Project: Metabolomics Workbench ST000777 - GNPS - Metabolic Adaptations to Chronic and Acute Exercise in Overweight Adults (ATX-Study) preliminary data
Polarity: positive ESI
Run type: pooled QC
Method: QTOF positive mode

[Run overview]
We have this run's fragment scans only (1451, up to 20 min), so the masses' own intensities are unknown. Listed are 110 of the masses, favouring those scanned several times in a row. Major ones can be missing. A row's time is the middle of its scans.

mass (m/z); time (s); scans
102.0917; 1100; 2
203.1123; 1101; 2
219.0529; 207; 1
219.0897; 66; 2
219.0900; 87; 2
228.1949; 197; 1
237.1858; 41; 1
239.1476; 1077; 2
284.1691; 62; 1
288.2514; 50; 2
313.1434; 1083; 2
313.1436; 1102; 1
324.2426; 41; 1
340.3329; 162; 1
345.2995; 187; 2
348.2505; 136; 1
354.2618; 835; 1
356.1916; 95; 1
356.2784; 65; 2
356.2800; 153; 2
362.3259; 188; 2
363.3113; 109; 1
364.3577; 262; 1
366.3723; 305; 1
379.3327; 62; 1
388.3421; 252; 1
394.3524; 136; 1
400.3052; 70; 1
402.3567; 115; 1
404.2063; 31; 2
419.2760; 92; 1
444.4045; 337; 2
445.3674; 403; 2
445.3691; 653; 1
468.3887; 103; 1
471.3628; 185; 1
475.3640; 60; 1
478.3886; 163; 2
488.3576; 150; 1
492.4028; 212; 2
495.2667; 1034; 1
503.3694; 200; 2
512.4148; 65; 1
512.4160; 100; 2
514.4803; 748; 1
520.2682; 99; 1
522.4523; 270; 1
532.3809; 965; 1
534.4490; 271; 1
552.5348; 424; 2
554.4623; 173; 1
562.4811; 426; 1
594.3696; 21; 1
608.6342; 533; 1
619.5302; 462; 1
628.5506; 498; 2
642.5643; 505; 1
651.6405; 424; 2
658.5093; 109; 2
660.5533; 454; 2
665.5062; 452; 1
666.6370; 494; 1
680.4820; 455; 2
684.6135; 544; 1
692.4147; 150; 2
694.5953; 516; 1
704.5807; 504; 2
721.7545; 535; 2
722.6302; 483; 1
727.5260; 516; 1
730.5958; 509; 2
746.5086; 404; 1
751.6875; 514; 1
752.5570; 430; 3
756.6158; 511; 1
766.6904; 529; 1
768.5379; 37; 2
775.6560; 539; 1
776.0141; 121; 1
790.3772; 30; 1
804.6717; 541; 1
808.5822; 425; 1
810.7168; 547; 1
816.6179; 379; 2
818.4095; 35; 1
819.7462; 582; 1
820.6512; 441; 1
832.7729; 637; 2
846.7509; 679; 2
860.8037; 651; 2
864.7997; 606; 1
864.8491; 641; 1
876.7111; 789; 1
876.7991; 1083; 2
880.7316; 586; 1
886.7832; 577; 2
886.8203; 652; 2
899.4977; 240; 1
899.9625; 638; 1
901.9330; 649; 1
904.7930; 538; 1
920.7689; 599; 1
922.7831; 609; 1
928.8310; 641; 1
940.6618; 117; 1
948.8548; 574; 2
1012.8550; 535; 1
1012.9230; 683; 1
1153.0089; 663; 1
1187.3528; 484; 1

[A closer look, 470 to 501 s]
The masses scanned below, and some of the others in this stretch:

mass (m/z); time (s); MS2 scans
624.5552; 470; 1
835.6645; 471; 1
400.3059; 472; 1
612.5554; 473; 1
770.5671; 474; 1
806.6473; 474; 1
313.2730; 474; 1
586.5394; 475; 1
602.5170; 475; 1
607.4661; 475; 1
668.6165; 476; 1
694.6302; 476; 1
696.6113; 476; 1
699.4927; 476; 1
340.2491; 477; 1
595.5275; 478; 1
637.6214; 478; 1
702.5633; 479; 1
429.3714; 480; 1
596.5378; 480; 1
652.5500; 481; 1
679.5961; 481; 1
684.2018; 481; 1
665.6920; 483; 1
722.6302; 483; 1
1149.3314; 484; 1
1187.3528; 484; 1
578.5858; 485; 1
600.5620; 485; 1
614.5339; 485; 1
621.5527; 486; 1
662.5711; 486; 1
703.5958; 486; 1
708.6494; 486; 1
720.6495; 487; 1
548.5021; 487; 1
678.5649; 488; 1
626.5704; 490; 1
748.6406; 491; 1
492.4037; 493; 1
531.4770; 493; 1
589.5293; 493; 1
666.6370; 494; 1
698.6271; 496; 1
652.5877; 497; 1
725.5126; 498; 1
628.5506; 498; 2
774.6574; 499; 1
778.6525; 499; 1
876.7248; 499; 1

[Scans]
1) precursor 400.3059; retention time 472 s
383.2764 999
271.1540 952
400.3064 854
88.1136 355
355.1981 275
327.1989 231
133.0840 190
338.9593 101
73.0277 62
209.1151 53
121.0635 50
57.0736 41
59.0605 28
Tentative composition C22H42NO5+. This spectrum alone may not be enough to confirm it.

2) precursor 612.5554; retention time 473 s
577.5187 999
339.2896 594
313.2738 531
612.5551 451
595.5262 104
Lipid: DG 16:0_18:1 (C37H70O5, [M+NH4]+).
Peak formulas, by exact mass: 313.2738 = C19H37O3+ | 339.2896 = C21H39O3+ | 577.5187 = C37H69O4+ loss of H2O + NH3 | 612.5551 = C37H74NO5+ precursor

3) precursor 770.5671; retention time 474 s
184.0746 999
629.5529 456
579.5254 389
Tentative composition C43H81NO8P+.

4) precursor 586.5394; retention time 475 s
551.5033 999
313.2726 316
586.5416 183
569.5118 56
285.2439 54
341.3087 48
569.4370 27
DG 16:0_16:0, C35H68O5, [M+NH4]+; diacylglycerol by its class-specific fragments.
Peak formulas, by exact mass: 285.2439 = C17H33O3+ | 313.2726 = C19H37O3+ | 551.5033 = C35H67O4+ loss of H2O + NH3 | 569.5118 = C35H69O5+ loss of NH3 | 586.5416 = C35H72NO5+ precursor

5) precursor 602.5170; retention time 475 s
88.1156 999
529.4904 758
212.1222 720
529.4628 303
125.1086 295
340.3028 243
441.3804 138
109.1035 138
Tentative composition C35H70NO6+. What was isolated is the M+2 isotope of that ion.

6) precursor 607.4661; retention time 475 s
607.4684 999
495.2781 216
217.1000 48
Tentative composition C35H68KO5+. This ion alone may not settle the call.

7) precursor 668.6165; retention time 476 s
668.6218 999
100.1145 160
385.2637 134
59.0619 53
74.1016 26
Tentative composition C41H82NO5+.

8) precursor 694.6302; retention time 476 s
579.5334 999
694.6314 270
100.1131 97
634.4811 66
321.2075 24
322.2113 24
Tentative composition C43H84NO5+. (p = 0.70).
Peak formulas, by exact mass: 579.5334 = C37H71O4+ | 694.6314 = C43H84NO5+ precursor

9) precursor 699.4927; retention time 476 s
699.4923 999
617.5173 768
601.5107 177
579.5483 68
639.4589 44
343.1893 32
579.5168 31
Composition C37H73NaO8P+; not identified further. This scan alone may not settle the call.

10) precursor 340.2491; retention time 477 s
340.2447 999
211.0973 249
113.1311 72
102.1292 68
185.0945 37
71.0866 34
Tentative formulas, best first: C19H34NO4+, score 0.10.

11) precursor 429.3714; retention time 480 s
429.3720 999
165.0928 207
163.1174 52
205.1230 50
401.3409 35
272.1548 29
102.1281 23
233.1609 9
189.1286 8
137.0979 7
Tentative composition C29H49O2+. This spectrum alone may not be enough to confirm it.

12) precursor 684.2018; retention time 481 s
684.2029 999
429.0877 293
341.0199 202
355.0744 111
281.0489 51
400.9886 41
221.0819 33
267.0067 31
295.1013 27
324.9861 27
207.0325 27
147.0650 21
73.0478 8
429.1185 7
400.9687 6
Reads as siloxane background ion. (p = 0.95)

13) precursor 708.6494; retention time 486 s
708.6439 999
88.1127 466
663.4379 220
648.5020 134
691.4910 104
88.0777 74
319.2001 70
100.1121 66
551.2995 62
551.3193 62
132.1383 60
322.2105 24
By mass alone: 132.1383 C7H18NO+, 100.1121 C6H14N+, 88.1127 C5H14N+.

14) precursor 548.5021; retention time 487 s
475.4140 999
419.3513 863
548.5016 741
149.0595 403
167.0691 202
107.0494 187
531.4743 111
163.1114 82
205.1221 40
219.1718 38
[M+NH4]+ of C35H62O3; a weak lead is Irganox 1076, CCCCCCCCCCCCCCCCCCOC(=O)CCc1cc(C(C)(C)C)c(O)c(C(C)(C)C)c1 or something close to it. (p = 0.58). Class: Fatty Acyls.
Peak formulas, by exact mass: 107.0494 = C7H7O+ | 149.0595 = C9H9O2+ | 163.1114 = C11H15O+ | 419.3513 = C27H47O3+ | 475.4140 = C31H55O3+ loss of C4H11N | 531.4743 = C35H63O3+ loss of NH3 | 548.5016 = C35H66NO3+ precursor

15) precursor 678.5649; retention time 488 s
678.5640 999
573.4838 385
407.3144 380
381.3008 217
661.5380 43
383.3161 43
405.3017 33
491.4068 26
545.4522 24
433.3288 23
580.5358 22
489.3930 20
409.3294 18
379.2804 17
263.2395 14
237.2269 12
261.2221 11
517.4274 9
Composition C41H76NO6+; not identified further. (p = 0.99). Class: Glycerolipids.
Peak formulas, by exact mass: 381.3008 = C23H41O4+ | 383.3161 = C23H43O4+ | 405.3017 = C25H41O4+ | 407.3144 = C25H43O4+ | 409.3294 = C25H45O4+ | 433.3288 = C27H45O4+ | 489.3930 = C31H53O4+ | 491.4068 = C31H55O4+ | 661.5380 = C41H73O6+ loss of NH3 | 678.5640 = C41H76NO6+ precursor

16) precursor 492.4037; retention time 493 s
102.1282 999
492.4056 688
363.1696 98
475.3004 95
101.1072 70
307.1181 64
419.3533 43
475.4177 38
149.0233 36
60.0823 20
Tentative formulas, best first: C30H54NO4+, score 0.56. If right, neutral C30H53NO4, [M+H]+. Assuming C30H54NO4+: fragments: 419.3533 C27H47O3+, 102.1282 C6H16N+.

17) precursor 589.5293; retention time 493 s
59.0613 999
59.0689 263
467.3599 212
Tentative composition C37H69N2O3+. This ion alone may not settle the call. (p = 0.50).
Peak formulas, by exact mass: 59.0613 = C2H7N2+

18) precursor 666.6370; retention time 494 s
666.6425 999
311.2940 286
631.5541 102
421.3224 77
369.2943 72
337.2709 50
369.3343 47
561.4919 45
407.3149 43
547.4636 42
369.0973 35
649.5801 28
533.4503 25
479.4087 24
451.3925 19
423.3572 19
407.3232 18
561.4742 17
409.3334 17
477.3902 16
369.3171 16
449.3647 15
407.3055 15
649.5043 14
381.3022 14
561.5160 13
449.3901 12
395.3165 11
Tentative composition C42H84NO4+.

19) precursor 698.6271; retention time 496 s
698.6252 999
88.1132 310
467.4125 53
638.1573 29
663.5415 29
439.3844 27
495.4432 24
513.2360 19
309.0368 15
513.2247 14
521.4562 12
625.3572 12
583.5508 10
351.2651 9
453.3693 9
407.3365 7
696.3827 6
Composition C42H84NO6+; not identified further.

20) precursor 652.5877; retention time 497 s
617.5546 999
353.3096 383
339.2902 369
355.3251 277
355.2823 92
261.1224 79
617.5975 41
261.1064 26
Composition C40H78NO5+; not identified further. (p = 1.00). Class: Glycerolipids.
Peak formulas, by exact mass: 339.2902 = C21H39O3+ | 353.3096 = C25H39N+• | 355.2823 = C21H39O4+ | 355.3251 = C25H41N+•

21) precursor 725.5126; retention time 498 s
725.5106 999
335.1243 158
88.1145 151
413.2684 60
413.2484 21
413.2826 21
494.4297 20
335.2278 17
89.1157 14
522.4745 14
Tentative composition C43H74KO6+.
Peak formulas, by exact mass: 335.1243 = C16H24KO5+ | 413.2826 = C25H42KO2+ | 725.5106 = C43H74KO6+ precursor

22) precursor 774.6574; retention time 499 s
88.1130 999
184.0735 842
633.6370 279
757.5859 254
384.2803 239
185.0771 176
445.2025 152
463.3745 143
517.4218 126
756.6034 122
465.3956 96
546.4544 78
Precursor loses C2H8NO4P to 633.6370. By mass alone: 88.1130 C5H14N+.

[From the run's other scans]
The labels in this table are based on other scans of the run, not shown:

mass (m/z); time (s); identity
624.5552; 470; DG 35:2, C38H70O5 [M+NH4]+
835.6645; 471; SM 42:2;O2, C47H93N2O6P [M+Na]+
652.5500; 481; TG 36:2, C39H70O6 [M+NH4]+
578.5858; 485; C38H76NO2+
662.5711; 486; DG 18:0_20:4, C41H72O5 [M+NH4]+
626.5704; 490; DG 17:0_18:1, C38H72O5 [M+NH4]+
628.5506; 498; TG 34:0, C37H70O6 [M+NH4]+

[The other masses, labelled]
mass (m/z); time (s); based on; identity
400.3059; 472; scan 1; tentatively C22H42NO5+
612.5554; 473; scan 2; DG 16:0_18:1, C37H70O5 [M+NH4]+
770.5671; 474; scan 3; tentatively C43H81NO8P+
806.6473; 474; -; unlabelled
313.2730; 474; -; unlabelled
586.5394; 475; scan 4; DG 16:0_16:0, C35H68O5 [M+NH4]+
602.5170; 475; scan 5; perhaps an isotope peak of C35H70NO6+
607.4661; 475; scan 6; tentatively C35H68KO5+
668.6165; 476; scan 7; tentatively C41H82NO5+
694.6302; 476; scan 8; tentatively C43H84NO5+
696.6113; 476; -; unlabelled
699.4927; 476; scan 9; probably C37H73NaO8P+
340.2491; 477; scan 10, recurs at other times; unlabelled (perhaps background, or a peak's tail)
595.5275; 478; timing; probably [M+H]+ of the molecule that gives 612.5554 (DG 16:0_18:1)
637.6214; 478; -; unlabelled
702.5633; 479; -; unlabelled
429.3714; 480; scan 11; tentatively C29H49O2+
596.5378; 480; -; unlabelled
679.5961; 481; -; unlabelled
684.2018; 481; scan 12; probably a siloxane background ion
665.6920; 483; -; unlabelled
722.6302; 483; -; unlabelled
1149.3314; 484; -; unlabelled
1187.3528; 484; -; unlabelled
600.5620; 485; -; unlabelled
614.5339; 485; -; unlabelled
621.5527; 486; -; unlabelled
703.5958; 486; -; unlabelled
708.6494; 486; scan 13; unlabelled
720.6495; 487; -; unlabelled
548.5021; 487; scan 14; tentatively Irganox 1076 or an isomer, C35H62O3 [M+NH4]+, usually a lab contaminant
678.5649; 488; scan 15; C41H76NO6+
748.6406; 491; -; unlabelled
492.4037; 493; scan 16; unlabelled
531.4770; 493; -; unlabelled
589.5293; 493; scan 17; tentatively C37H69N2O3+
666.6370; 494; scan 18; tentatively C42H84NO4+
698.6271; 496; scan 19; probably C42H84NO6+
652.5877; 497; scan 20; C40H78NO5+
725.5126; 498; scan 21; tentatively C43H74KO6+
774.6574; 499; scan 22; unlabelled
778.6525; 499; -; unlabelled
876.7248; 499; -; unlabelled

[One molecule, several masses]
- At 473 s, 2 masses probably come from one molecule, DG 16:0_18:1 (C37H70O5): 612.5554 [M+NH4]+ and 595.5275 [M+H]+.